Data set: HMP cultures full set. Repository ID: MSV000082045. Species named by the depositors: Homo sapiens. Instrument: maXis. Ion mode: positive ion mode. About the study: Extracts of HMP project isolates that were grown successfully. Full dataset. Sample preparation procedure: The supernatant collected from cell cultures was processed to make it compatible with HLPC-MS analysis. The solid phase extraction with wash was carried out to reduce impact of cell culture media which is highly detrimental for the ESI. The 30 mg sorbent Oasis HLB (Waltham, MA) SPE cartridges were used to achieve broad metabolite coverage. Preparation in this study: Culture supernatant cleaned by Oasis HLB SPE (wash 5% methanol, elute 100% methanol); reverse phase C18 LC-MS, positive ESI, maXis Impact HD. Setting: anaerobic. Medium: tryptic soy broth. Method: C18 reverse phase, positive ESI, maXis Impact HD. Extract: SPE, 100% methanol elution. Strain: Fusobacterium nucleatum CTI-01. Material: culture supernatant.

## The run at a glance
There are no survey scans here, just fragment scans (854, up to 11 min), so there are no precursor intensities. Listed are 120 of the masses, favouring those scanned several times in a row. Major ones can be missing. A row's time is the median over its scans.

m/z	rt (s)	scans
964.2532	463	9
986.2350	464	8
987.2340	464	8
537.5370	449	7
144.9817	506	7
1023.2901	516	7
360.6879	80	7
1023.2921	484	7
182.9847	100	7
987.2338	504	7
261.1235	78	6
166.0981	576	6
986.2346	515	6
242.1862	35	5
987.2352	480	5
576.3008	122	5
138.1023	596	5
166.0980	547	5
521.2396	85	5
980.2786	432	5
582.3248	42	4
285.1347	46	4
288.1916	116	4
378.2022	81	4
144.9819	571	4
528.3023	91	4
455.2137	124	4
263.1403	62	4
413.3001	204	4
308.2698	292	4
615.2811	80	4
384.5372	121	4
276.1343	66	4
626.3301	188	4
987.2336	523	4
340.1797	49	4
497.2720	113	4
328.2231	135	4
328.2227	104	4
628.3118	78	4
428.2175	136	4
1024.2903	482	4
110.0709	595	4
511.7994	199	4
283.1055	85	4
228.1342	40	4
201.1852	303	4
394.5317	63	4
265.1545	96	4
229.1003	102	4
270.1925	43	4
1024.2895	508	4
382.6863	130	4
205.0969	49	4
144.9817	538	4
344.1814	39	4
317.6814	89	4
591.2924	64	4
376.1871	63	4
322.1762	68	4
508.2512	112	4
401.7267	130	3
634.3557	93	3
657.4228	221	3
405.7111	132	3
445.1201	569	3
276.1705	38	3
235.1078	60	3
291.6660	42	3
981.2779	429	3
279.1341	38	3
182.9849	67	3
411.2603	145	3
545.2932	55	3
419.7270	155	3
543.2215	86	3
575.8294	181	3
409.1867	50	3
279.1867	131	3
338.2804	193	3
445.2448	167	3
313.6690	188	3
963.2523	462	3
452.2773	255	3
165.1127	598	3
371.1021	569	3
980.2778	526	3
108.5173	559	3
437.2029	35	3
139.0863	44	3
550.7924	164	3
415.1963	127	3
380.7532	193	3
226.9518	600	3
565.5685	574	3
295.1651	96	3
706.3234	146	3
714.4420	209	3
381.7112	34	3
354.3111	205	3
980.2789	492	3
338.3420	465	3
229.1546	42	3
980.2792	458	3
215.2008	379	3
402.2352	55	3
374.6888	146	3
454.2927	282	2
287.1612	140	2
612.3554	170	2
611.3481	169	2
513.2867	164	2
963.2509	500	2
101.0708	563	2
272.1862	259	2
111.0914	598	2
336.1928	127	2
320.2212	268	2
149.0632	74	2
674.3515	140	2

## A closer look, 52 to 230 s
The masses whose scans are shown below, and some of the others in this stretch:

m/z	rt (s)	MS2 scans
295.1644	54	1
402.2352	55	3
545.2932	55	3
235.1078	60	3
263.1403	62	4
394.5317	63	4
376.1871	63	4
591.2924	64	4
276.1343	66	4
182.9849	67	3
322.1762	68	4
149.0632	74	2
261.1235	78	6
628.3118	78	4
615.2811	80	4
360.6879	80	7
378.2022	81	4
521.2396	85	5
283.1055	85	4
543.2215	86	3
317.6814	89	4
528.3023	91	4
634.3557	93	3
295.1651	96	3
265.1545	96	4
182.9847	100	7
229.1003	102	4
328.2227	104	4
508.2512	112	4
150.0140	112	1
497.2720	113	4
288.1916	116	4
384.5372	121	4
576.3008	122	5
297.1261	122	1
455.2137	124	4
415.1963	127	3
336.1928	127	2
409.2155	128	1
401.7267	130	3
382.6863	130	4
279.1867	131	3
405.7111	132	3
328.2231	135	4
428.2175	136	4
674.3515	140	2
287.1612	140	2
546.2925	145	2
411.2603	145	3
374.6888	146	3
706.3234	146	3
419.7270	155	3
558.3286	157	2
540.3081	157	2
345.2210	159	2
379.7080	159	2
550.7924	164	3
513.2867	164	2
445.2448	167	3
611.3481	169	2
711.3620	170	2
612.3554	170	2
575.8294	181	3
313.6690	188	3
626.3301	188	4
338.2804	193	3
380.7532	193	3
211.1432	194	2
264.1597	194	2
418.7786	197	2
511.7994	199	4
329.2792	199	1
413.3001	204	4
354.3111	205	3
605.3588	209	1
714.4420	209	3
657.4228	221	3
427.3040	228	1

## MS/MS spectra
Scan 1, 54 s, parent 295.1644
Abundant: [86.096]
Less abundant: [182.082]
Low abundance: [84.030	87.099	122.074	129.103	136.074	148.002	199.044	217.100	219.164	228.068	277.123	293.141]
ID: C15H23N2O4+; most likely C15H22N2O4 as [M+H]+. No structure assigned.
Possible structures for C15H22N2O4 [M+H]+ (probability): 0.19 H-Leu-Tyr-OH, CC(C)CC(N)C(=O)NC(Cc1ccc(O)cc1)C(=O)O | 0.08 Ile-Tyr, CCC(C)C(N)C(=O)NC(Cc1ccc(O)cc1)C(=O)O | 0.73 not listed
Peaks: 86.096 = C5H12N+ | 129.103 = C6H13N2O+ | 136.074 = C8H10NO+ | 182.082 = C9H12NO3+

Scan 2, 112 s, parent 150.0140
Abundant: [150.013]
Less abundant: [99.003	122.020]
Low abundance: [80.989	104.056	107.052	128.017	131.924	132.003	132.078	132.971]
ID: Precursor loses H2O to 132.003, CO to 122.020. No formula scored well. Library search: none.

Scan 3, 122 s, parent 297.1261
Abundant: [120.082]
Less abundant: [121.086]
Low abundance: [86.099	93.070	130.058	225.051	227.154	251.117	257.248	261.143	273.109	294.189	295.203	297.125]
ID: C14H21N2O3S+; most likely C14H20N2O3S as [M+H]+. No structure assigned.
Possible structures for C14H20N2O3S [M+H]+ (probability): 0.14 H-Phe-Met-OH, CSCCC(NC(=O)C(N)Cc1ccccc1)C(=O)O | 0.86 not listed
Peaks: 93.070 = C7H9+ | 120.082 = C8H10N+ | 297.125 = precursor

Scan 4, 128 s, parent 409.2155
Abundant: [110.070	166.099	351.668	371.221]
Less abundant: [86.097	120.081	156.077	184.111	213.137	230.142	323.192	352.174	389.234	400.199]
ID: By mass alone: 120.081 C8H10N+, 86.097 C5H12N+. Commonly read as 120.081 (phenylalanine immonium), 86.097 (leucine or isoleucine immonium), though other structures fit. No formula scored well. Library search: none.

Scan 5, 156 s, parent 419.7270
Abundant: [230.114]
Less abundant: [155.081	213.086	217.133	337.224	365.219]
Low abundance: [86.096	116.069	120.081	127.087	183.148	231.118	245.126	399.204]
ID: By mass alone: 127.087 C6H11N2O+, 120.081 C8H10N+, 116.069 C5H10NO2+, 86.096 C5H12N+. No formula scored well. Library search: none.

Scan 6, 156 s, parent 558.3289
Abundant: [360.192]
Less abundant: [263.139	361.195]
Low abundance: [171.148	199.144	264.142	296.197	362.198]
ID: [M+H]+ of C29H43N5O6; probably CC(C)C(N)C(=O)NC(C(=O)N1CCCC1C(=O)N1CCCC1C(=O)NC(Cc1ccccc1)C(=O)O)C(C)C or a near isomer. Class: Polypeptides.
Peaks: 263.139 = C14H19N2O3+ | 360.192 = C19H26N3O4+

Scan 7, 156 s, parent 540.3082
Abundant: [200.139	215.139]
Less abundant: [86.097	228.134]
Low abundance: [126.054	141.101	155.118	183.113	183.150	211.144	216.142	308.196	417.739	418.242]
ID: By mass alone: 86.097 C5H12N+. Commonly read as 86.097 (leucine or isoleucine immonium), though other structures fit. Candidate ion formulas, none certain: C27H46N3O6S+, score 0.17. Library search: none.

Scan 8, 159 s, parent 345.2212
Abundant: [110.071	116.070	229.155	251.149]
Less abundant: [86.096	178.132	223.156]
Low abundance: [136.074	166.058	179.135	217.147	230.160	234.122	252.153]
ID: By mass alone: 116.070 C5H10NO2+, 86.096 C5H12N+. Commonly read as 86.096 (leucine or isoleucine immonium), though other structures fit. Candidate ion formulas, none certain: C17H33N2O3S+, score 0.09. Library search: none.

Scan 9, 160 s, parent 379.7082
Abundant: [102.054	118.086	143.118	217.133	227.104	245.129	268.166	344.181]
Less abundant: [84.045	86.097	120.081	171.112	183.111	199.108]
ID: By mass alone: 143.118 C7H15N2O+, 120.081 C8H10N+, 118.086 C5H12NO2+, 102.054 C4H8NO2+, 86.097 C5H12N+, 84.045 C4H6NO+. Commonly read as 120.081 (phenylalanine immonium), 86.097 (leucine or isoleucine immonium), 84.045 (glutamate or glutamine fragment), though other structures fit. No formula scored well. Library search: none.

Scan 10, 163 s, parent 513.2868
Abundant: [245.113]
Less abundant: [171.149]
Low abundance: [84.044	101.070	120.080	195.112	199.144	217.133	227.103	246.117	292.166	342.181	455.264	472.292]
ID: By mass alone: 120.080 C8H10N+, 84.044 C4H6NO+. No formula scored well. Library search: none.

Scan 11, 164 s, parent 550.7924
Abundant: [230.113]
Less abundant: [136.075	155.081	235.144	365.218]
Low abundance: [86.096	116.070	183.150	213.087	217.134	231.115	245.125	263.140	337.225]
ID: By mass alone: 116.070 C5H10NO2+, 86.096 C5H12N+. No formula scored well. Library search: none.

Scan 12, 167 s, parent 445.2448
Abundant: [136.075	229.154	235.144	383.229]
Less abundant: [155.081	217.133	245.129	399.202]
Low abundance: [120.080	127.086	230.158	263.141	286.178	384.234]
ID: Precursor loses C2H6O to 399.202. By mass alone: 120.080 C8H10N+. Candidate ion formulas, none certain: C23H33N4O5+, score 0.11. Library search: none.

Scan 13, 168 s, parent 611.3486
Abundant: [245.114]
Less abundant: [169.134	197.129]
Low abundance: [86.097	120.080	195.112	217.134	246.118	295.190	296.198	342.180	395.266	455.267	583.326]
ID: By mass alone: 169.134 C9H17N2O+, 86.097 C5H12N+. No formula scored well. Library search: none.

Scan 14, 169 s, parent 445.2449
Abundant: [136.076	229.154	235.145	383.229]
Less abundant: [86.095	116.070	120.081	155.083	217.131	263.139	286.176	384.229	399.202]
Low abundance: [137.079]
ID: Precursor loses C2H6O to 399.202. By mass alone: 120.081 C8H10N+, 116.070 C5H10NO2+, 86.095 C5H12N+. Commonly read as 120.081 (phenylalanine immonium), 86.095 (leucine or isoleucine immonium), though other structures fit. No formula scored well. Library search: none.

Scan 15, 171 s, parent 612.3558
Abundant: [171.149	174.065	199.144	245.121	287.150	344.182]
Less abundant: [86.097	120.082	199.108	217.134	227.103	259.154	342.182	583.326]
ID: By mass alone: 86.097 C5H12N+. Commonly read as 86.097 (leucine or isoleucine immonium), though other structures fit. No formula scored well. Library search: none.

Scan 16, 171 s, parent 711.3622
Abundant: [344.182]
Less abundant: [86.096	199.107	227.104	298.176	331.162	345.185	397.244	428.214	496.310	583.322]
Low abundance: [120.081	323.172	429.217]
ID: By mass alone: 120.081 C8H10N+, 86.096 C5H12N+. Commonly read as 86.096 (leucine or isoleucine immonium), though other structures fit. No formula scored well. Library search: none.

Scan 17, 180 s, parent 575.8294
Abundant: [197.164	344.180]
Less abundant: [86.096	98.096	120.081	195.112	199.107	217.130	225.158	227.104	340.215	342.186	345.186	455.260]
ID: By mass alone: 120.081 C8H10N+, 98.096 C6H12N+, 86.096 C5H12N+. Commonly read as 120.081 (phenylalanine immonium), 86.096 (leucine or isoleucine immonium), though other structures fit. No formula scored well. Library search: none.

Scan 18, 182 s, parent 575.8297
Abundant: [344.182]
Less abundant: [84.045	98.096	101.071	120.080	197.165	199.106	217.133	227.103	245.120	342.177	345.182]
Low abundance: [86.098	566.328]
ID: By mass alone: 120.080 C8H10N+, 101.071 C4H9N2O+, 98.096 C6H12N+, 84.045 C4H6NO+. Commonly read as 120.080 (phenylalanine immonium), 84.045 (glutamate or glutamine fragment), though other structures fit. No formula scored well. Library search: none.

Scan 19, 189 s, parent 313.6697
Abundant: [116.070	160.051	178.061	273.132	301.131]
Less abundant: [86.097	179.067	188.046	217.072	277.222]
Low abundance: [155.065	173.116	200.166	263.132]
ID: No formula scored well. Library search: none.

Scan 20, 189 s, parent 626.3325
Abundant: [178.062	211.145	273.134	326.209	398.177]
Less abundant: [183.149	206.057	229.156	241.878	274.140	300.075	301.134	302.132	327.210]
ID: C31H44N7O7+; most likely C31H43N7O7 as [M+H]+. No structure assigned. This scan alone may not settle the call.
Peaks: 178.062 = C10H10O3+• | 183.149 = C10H19N2O+ | 211.145 = C11H19N2O2+ | 229.156 = C11H21N2O3+ | 300.075 = C18H10N3O2+ | 301.134 = C20H17N2O+ | 398.177 = C15H24N7O6+

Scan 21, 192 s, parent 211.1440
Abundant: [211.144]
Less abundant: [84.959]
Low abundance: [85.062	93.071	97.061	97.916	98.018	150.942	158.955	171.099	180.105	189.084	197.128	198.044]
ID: The ion is C11H19N2O2+. This scan alone may not settle the call.

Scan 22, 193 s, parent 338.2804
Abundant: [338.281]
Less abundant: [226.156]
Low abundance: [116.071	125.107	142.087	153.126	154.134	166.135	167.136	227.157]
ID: Best ion formula, uncertain: C19H36N3O2+.
Peaks: 116.071 = C5H10NO2+ | 125.107 = C7H13N2+ | 142.087 = C7H12NO2+ | 154.134 = C8H16N3+ | 226.156 = C11H20N3O2+ | 338.281 = precursor

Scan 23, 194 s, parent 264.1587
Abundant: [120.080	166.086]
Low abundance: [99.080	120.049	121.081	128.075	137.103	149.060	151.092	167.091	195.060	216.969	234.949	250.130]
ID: C15H22NO3+; most likely C15H21NO3 as [M+H]+. No structure assigned. This scan alone may not settle the call.
Possible structures for C15H21NO3 [M+H]+ (probability): 0.19 Phe-C6:0, CCCCCC(=O)NC(Cc1ccccc1)C(=O)O | 0.12 2-(4-methylpentanoylamino)-3-phenylpropanoic acid, CC(C)CCC(=O)NC(Cc1ccccc1)C(=O)O | 0.69 not listed
Peaks: 99.080 = C6H11O+ | 120.080 = C8H10N+ | 149.060 = C9H9O2+ | 166.086 = C9H12NO2+ loss of C6H10O

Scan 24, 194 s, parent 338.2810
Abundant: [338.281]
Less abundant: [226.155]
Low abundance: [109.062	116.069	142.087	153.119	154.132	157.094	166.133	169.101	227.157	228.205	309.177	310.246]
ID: Best ion formula, uncertain: C19H36N3O2+.
Peaks: 116.069 = C5H10NO2+ | 142.087 = C7H12NO2+ | 166.133 = C9H16N3+ | 226.155 = C11H20N3O2+ | 310.246 = C17H32N3O2+ loss of C2H4 | 338.281 = precursor

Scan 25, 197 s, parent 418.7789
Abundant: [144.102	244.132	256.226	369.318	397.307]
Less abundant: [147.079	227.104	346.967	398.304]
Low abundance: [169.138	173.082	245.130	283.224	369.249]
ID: No formula scored well. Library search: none.

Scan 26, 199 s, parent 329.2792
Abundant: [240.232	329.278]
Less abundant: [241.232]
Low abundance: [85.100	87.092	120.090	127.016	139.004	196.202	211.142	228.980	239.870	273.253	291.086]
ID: The ion is C18H37N2O3+.
Possible structures for C18H36N2O3 [M+H]+ (probability): 0.18 [3-(dodecanoylamino)propyl-dimethylazaniumyl]formate, CCCCCCCCCCCC(=O)NCCC[N+](C)(C)C(=O)[O-] | 0.82 not listed
Peaks: 85.100 = C6H13+ | 87.092 = C4H11N2+ | 240.232 = C15H30NO+ loss of C3H7NO2 | 273.253 = C15H33N2O2+ loss of C3H4O | 329.278 = precursor

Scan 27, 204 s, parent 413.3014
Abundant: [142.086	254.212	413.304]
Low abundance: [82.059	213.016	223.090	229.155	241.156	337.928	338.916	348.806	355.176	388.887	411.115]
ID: Candidate ion formulas, none certain: C22H41N2O5+, score 0.18. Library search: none.

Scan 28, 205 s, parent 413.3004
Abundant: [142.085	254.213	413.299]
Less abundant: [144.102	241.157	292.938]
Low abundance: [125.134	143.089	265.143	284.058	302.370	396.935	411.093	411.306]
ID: Candidate ion formulas, none certain: C22H41N2O5+, score 0.08. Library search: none.

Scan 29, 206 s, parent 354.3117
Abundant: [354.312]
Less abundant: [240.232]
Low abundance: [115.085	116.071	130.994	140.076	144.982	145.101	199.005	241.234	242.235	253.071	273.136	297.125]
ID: By mass alone: 145.101 C11H13+, 116.071 C5H10NO2+, 115.085 C5H11N2O+. Candidate ion formulas, none certain: C20H40N3O2+, score 0.15. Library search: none.

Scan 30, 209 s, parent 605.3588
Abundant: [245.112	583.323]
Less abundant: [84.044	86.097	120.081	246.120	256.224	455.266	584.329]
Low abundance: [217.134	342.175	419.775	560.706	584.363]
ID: By mass alone: 120.081 C8H10N+, 86.097 C5H12N+, 84.044 C4H6NO+. Commonly read as 120.081 (phenylalanine immonium), 86.097 (leucine or isoleucine immonium), 84.044 (glutamate or glutamine fragment), though other structures fit. No formula scored well. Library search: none.

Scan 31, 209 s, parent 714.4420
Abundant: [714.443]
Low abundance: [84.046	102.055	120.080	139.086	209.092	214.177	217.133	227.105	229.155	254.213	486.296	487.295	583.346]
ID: By mass alone: 120.080 C8H10N+, 102.055 C4H8NO2+. Commonly read as 120.080 (phenylalanine immonium), though other structures fit. No formula scored well. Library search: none.

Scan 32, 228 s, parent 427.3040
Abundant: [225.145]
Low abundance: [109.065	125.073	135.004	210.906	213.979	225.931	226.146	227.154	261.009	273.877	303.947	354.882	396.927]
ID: Best ion formula, uncertain: C22H44NaO6+. This scan alone may not settle the call.
Peaks: 109.065 = C7H9O+ | 225.145 = C11H22NaO3+

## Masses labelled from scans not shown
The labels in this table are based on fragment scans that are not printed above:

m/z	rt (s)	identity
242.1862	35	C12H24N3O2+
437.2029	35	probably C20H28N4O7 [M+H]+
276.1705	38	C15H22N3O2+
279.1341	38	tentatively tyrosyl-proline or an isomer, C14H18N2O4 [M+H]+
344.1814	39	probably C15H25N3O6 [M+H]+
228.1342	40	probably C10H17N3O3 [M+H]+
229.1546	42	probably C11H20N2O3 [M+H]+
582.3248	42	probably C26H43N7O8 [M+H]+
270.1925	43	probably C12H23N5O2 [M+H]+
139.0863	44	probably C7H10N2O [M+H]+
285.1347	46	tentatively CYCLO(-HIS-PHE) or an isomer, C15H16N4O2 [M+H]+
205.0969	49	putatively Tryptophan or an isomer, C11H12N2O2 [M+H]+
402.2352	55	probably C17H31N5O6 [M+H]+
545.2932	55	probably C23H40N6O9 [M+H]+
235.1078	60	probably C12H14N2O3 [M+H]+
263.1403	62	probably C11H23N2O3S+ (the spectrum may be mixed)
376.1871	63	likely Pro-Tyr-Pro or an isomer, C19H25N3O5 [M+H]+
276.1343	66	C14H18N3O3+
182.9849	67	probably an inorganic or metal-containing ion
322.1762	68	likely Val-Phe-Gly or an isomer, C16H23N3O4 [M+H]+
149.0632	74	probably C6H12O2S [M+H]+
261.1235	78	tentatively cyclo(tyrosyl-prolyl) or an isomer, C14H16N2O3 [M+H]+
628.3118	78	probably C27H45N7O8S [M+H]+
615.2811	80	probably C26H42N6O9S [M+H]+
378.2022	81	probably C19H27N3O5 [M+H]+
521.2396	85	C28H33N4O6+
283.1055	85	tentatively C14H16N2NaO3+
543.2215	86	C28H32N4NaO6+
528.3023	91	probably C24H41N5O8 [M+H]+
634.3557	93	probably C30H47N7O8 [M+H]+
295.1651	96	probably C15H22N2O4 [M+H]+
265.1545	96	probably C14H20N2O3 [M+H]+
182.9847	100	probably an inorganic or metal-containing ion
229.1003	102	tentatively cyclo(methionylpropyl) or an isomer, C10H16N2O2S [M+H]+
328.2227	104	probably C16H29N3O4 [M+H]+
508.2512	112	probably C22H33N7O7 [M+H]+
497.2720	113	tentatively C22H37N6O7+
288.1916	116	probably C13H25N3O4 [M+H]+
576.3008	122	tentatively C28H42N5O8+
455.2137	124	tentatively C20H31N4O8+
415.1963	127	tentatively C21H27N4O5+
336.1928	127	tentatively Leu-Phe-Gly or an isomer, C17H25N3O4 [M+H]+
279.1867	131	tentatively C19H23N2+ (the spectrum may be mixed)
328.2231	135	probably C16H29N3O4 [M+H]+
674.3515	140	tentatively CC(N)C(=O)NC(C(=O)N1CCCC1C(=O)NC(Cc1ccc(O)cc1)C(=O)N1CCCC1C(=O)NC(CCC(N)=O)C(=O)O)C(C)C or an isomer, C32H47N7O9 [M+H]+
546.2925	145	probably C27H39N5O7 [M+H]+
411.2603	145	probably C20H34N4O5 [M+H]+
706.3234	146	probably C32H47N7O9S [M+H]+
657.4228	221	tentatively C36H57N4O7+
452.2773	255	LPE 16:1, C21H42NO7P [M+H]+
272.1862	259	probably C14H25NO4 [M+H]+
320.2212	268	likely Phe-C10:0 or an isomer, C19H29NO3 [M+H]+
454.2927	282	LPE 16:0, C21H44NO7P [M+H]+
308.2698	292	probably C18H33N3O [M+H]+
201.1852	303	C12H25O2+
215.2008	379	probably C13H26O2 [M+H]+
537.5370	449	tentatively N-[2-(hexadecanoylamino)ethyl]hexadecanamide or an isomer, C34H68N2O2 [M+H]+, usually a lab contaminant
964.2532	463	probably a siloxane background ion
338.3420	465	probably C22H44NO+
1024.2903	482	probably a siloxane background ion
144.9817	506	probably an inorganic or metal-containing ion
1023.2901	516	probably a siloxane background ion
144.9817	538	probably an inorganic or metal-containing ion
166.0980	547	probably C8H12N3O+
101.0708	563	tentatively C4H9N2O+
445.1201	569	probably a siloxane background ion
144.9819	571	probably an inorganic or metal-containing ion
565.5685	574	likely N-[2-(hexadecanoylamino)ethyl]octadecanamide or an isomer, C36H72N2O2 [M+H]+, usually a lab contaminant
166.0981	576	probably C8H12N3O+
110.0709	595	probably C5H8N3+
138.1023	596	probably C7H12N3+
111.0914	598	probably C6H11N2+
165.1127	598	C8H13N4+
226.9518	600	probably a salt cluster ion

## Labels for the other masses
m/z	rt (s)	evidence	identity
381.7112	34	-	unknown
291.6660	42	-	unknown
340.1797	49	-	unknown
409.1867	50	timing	probably [2M+H]+ of the molecule that gives 205.0969 (putatively Tryptophan or an isomer)
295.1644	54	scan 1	probably C15H22N2O4 [M+H]+
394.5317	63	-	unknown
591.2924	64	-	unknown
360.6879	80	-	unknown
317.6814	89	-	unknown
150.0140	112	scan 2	unknown
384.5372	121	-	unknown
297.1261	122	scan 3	probably C14H20N2O3S [M+H]+
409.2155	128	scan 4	unknown
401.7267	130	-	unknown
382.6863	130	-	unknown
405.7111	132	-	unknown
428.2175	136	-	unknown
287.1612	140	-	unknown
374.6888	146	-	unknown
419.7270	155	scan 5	unknown
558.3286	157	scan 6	likely CC(C)C(N)C(=O)NC(C(=O)N1CCCC1C(=O)N1CCCC1C(=O)NC(Cc1ccccc1)C(=O)O)C(C)C or an isomer, C29H43N5O6 [M+H]+
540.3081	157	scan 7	unknown
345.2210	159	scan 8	unknown
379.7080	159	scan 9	unknown
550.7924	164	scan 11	unknown
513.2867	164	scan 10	unknown
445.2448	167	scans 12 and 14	unknown
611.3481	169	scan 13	unknown
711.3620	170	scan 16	unknown
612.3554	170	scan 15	unknown
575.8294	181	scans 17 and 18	unknown
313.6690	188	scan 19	unknown
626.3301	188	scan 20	probably C31H43N7O7 [M+H]+
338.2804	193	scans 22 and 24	tentatively C19H36N3O2+
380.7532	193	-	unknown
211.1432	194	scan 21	probably C11H19N2O2+
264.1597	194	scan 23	probably C15H21NO3 [M+H]+
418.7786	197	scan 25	unknown
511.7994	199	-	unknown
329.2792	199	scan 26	C18H37N2O3+
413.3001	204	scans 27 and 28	unknown
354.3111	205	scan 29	unknown
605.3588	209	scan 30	unknown
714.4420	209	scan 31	unknown
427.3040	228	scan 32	tentatively C22H44NaO6+
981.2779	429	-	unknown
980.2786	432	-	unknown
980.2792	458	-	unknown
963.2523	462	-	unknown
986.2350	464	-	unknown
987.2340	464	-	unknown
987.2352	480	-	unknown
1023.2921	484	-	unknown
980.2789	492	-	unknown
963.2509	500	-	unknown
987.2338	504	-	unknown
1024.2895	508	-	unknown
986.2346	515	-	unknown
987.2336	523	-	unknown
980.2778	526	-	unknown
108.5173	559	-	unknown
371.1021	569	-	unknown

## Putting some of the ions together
- At 49 s, 2 masses probably come from one molecule, putatively Tryptophan or an isomer (C11H12N2O2): 205.0969 [M+H]+ and 409.1867 [2M+H]+.